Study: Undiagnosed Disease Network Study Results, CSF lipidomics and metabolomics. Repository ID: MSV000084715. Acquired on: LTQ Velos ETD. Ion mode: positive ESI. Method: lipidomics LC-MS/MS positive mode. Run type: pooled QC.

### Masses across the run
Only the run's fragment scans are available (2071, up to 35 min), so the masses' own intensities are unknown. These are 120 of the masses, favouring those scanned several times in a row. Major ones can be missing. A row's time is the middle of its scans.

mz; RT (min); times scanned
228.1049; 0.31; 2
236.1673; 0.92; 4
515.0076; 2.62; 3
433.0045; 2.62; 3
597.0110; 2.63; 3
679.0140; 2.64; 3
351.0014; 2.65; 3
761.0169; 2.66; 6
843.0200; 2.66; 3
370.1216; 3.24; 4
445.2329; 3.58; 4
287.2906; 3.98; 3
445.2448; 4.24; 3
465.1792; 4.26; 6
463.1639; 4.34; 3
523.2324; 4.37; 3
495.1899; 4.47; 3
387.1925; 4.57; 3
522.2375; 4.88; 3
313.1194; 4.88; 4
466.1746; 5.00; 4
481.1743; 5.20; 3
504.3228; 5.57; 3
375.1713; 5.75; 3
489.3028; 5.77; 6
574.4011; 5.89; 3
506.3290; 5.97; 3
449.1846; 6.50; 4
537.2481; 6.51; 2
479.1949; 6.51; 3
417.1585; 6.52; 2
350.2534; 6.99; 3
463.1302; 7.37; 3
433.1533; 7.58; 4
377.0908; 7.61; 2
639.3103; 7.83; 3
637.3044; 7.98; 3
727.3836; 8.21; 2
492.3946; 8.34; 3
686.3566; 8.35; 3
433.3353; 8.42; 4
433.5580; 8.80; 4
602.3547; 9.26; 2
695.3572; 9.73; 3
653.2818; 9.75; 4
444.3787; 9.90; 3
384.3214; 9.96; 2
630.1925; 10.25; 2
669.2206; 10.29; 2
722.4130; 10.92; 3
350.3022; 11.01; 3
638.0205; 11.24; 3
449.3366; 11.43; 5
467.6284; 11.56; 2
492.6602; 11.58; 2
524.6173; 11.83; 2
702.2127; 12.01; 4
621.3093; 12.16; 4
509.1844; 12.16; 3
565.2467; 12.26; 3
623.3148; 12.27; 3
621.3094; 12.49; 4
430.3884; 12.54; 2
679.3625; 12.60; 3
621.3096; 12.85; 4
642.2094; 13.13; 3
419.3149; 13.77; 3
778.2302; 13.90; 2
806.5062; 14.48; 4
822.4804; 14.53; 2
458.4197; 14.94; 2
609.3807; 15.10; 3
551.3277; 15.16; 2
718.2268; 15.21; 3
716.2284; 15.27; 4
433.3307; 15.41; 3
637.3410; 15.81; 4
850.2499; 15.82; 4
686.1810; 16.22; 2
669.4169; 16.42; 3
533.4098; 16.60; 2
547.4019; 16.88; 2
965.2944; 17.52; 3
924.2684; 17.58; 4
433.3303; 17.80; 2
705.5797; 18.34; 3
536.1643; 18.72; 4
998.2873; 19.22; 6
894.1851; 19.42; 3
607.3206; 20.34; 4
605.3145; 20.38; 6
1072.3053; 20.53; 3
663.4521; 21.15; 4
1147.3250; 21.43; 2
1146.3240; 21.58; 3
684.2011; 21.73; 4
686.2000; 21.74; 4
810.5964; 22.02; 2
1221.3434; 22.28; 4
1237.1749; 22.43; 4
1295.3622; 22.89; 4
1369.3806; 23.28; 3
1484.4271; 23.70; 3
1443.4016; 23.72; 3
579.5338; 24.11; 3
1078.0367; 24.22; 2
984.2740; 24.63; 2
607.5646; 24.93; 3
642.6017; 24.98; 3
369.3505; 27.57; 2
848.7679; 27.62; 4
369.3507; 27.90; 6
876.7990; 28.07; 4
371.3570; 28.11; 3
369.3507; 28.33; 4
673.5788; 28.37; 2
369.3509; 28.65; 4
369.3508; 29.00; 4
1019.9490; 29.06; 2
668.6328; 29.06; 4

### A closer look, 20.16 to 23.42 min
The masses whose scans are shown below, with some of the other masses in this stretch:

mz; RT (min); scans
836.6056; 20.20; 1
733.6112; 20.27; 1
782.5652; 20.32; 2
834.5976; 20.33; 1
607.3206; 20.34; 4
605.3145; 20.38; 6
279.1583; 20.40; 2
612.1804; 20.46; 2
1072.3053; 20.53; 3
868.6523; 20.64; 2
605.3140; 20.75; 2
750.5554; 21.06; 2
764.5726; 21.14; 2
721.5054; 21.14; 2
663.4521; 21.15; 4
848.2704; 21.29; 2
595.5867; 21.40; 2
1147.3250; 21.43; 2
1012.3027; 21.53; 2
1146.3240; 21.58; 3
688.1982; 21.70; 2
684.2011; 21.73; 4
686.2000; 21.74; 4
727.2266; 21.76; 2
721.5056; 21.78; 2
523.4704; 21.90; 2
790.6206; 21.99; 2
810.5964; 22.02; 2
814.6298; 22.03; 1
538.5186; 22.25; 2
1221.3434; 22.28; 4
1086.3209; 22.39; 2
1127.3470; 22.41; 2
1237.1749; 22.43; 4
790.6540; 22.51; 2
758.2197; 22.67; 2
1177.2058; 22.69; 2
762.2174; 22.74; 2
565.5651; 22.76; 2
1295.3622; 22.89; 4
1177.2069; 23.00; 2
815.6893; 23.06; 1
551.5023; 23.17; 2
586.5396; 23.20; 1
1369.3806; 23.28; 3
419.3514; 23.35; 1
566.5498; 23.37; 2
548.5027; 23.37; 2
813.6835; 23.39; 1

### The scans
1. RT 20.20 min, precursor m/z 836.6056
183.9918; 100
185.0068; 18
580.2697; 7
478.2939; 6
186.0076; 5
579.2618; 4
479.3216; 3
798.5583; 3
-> Tentative composition C44H86NO13+. A better scan would help confirm this. Some main peaks are unassigned, so the spectrum may be mixed.

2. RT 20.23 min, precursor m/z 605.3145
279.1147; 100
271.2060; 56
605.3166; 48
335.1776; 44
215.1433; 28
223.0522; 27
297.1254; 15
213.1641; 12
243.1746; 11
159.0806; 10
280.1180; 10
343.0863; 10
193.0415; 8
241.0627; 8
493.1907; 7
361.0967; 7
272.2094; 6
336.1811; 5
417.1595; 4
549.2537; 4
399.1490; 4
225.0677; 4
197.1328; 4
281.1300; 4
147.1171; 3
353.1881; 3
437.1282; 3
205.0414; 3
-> C33H50O6P2, [M+H]+: Bis (2,4-di-tert-butylphenyl) pentaerythritol diphosphite or an isomer (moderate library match). CC(C)(C)c1ccc(OP2OCC3(CO2)COP(Oc2ccc(C(C)(C)C)cc2C(C)(C)C)OC3)c(C(C)(C)C)c1.
Peak formulas, by exact mass: m/z 159.0806 C11H11O+; m/z 213.1641 C16H21+; m/z 215.1433 C15H19O+; m/z 223.0522 C11H12O3P+; m/z 243.1746 C17H23O+; m/z 271.2060 C19H27O+; m/z 279.1147 C15H20O3P+; m/z 335.1776 C19H28O3P+; m/z 605.3166 C33H51O6P2+ precursor

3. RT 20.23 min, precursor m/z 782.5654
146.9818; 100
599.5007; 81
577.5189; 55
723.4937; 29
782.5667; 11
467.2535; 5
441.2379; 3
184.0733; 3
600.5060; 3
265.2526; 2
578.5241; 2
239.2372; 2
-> Lipid PC 34:1 (C42H82NO8P, [M+Na]+); chains and positions are not fixed. (p = 0.97).
Peak formulas, by exact mass: m/z 146.9818 C2H5NaO4P+; m/z 467.2535 C23H41NaO6P+; m/z 577.5189 C37H69O4+; m/z 599.5007 C37H68NaO4+; m/z 723.4937 C39H73NaO8P+ (C3H9N lost); m/z 782.5667 C42H82NNaO8P+ precursor

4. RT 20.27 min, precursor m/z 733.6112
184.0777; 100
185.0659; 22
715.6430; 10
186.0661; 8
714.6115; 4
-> Tentative composition C42H86O7P+. A better scan would help confirm this. Some main peaks are unassigned, so the spectrum may be mixed.

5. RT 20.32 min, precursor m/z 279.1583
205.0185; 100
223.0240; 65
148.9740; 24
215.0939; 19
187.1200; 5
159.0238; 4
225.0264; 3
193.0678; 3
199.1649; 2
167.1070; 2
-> The ion is C16H23O4+. A better scan would help confirm this. Some main peaks are unassigned, so the spectrum may be mixed.

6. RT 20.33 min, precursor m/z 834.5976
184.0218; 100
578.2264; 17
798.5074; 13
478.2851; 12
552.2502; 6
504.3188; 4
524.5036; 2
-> Tentative composition C48H85NO8P+. A better scan would help confirm this.

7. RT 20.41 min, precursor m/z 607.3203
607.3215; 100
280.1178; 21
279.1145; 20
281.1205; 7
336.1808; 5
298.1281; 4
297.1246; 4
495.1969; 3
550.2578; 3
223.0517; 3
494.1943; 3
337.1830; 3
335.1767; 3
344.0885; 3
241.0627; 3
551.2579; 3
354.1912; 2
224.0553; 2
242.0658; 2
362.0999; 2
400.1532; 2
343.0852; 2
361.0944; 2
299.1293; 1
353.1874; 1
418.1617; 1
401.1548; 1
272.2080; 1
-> Tentative composition C33H51O6P2+. The selected precursor is its M+2 isotope peak.

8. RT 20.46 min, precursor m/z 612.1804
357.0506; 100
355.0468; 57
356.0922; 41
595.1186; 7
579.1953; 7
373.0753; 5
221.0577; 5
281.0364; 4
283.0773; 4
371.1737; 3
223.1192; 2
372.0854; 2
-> Likely siloxane background ion. A better scan would help confirm this. (p = 0.93)

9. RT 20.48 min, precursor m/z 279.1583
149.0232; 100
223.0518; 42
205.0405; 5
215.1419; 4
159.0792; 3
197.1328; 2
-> C16H23O4+; most likely C16H22O4 as [M+H]+. No structure assigned. (p = 0.99). Class: Benzene and substituted derivatives.
Peak formulas, by exact mass: m/z 149.0232 C8H5O3+

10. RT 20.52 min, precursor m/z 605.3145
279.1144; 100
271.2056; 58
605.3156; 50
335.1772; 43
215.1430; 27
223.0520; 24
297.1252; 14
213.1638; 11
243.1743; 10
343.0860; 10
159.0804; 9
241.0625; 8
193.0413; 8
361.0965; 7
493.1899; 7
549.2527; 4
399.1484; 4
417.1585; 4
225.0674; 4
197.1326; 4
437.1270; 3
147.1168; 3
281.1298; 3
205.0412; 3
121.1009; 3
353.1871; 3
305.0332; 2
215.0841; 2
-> [M+H]+, C33H50O6P2, CC(C)(C)c1ccc(OP2OCC3(CO2)COP(Oc2ccc(C(C)(C)C)cc2C(C)(C)C)OC3)c(C(C)(C)C)c1, Bis (2,4-di-tert-butylphenyl) pentaerythritol diphosphite [level 2].
Peak formulas, by exact mass: m/z 159.0804 C11H11O+; m/z 213.1638 C16H21+; m/z 215.1430 C15H19O+; m/z 223.0520 C11H12O3P+; m/z 243.1743 C17H23O+; m/z 271.2056 C19H27O+; m/z 279.1144 C15H20O3P+; m/z 335.1772 C19H28O3P+; m/z 605.3156 C33H51O6P2+ precursor

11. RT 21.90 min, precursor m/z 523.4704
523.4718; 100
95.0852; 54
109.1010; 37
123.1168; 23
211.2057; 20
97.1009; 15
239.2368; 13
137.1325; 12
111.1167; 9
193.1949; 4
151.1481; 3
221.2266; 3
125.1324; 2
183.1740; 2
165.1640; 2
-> The ion is C33H63O4+. (p = 0.96). Class: Glycerolipids.
Peak formulas, by exact mass: m/z 95.0852 C7H11+; m/z 97.1009 C7H13+; m/z 109.1010 C8H13+; m/z 111.1167 C8H15+; m/z 123.1168 C9H15+; m/z 137.1325 C10H17+; m/z 151.1481 C11H19+; m/z 193.1949 C14H25+; m/z 211.2057 C14H27O+; m/z 221.2266 C16H29+; m/z 239.2368 C16H31O+; m/z 523.4718 C33H63O4+ precursor

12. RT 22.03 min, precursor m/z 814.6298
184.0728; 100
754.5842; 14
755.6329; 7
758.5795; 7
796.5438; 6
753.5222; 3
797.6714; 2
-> PC 38:2, C46H88NO8P, [M+H]+; phosphatidylcholine by its class-specific fragments.
Peak formulas, by exact mass: m/z 184.0728 C5H15NO4P+; m/z 754.5842 C44H83O7P+•; m/z 755.6329 C45H88O6P+ (CHNO2 lost)

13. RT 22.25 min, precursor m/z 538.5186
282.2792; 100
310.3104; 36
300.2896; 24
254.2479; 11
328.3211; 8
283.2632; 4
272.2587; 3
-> C34H68NO3+; most likely C34H67NO3 as [M+H]+. No structure assigned. (p = 0.98). Class: Fatty Acyls.
Peak formulas, by exact mass: m/z 254.2479 C16H32NO+; m/z 282.2792 C18H36NO+; m/z 283.2632 C18H35O2+; m/z 300.2896 C18H38NO2+; m/z 310.3104 C20H40NO+; m/z 328.3211 C20H42NO2+
Ranked candidates for C34H67NO3 [M+H]+: 2-(hexadecanoylamino)ethyl hexadecanoate, CCCCCCCCCCCCCCCC(=O)NCCOC(=O)CCCCCCCCCCCCCCC: 0.25; N-hexadecanoyl-N-(2-hydroxyethyl)hexadecanamide, CCCCCCCCCCCCCCCC(=O)N(CCO)C(=O)CCCCCCCCCCCCCCC: 0.06; other: 0.69

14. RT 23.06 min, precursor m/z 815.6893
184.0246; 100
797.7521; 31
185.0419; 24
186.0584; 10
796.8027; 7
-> Tentative composition C47H94N2O6P+. The selected precursor is its M+2 isotope peak.

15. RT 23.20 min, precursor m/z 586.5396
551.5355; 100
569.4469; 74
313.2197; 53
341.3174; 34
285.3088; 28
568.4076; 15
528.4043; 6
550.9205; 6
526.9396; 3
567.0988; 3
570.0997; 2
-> Tentative composition C35H72NO5+. Some main peaks are unassigned, so the spectrum may be mixed.

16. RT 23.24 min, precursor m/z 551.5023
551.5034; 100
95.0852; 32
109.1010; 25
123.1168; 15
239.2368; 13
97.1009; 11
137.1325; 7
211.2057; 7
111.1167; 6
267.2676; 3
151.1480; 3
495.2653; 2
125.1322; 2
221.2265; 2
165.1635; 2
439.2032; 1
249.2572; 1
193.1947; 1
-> The ion is C35H67O4+. (p = 1.00). Class: Glycerolipids.
Peak formulas, by exact mass: m/z 95.0852 C7H11+; m/z 97.1009 C7H13+; m/z 109.1010 C8H13+; m/z 111.1167 C8H15+; m/z 123.1168 C9H15+; m/z 125.1322 C9H17+; m/z 137.1325 C10H17+; m/z 151.1480 C11H19+; m/z 165.1635 C12H21+; m/z 211.2057 C14H27O+; m/z 221.2265 C16H29+; m/z 239.2368 C16H31O+; m/z 267.2676 C18H35O+; m/z 551.5034 C35H67O4+ precursor

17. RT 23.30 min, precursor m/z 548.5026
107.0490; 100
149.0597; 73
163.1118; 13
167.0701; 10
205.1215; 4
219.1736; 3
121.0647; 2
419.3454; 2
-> Likely Irganox 1076, CCCCCCCCCCCCCCCCCCOC(=O)CCc1cc(C(C)(C)C)c(O)c(C(C)(C)C)c1 or a close isomer (C35H62O3, [M+NH4]+). (p = 0.82). Class: Fatty Acyls.
Peak formulas, by exact mass: m/z 107.0490 C7H7O+; m/z 149.0597 C9H9O2+; m/z 163.1118 C11H15O+; m/z 167.0701 C9H11O3+

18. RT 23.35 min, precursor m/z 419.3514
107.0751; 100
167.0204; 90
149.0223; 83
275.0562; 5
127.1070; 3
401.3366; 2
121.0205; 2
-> Tentative composition C27H47O3+. A better scan would help confirm this. Some main peaks are unassigned, so the spectrum may be mixed.

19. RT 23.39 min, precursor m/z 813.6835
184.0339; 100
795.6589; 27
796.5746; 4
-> Tentative composition C47H94N2O6P+. A better scan would help confirm this. Some main peaks are unassigned, so the spectrum may be mixed.

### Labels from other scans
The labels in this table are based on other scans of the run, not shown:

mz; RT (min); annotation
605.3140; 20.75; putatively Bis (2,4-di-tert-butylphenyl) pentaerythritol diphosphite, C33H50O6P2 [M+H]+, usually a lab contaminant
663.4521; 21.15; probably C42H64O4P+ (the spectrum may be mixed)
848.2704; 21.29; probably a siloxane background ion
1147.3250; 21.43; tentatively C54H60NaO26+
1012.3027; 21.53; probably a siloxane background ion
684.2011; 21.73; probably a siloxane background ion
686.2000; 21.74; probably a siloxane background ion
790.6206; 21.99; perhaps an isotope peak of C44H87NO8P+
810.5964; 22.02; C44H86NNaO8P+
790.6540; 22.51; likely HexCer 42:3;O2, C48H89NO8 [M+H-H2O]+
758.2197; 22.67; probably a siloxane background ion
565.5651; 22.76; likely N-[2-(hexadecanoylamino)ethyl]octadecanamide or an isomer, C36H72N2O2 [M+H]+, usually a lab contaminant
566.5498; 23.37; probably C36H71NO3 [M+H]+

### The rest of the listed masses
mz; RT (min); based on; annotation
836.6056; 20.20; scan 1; tentatively C44H86NO13+ (the spectrum may be mixed)
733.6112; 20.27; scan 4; tentatively C42H86O7P+ (the spectrum may be mixed)
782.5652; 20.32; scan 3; PC 34:1, C42H82NO8P [M+Na]+
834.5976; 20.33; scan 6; tentatively C48H85NO8P+
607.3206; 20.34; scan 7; perhaps an isotope peak of C33H51O6P2+
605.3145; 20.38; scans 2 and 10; putatively Bis (2,4-di-tert-butylphenyl) pentaerythritol diphosphite, C33H50O6P2 [M+H]+, usually a lab contaminant
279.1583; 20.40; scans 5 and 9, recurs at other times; probably C16H22O4 [M+H]+ (perhaps background, or a peak's tail)
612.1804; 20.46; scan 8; probably a siloxane background ion
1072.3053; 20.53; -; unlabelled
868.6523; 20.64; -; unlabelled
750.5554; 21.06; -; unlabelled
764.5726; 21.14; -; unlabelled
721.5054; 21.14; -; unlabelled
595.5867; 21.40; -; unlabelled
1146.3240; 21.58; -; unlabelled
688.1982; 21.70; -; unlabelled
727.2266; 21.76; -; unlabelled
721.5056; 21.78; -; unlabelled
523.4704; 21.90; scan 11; C33H63O4+
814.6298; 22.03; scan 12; PC 38:2, C46H88NO8P [M+H]+
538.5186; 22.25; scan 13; probably C34H67NO3 [M+H]+
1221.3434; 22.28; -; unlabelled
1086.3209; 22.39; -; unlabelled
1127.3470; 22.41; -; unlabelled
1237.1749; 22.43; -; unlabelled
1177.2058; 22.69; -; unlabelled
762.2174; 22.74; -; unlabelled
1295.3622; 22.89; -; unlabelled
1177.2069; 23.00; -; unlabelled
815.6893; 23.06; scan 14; perhaps an isotope peak of C47H94N2O6P+
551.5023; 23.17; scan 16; C35H67O4+
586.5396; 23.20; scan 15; tentatively C35H72NO5+ (the spectrum may be mixed)
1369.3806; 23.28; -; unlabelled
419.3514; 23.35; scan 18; tentatively C27H47O3+ (the spectrum may be mixed)
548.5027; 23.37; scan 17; likely Irganox 1076 or an isomer, C35H62O3 [M+NH4]+, usually a lab contaminant
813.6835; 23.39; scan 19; tentatively C47H94N2O6P+ (the spectrum may be mixed)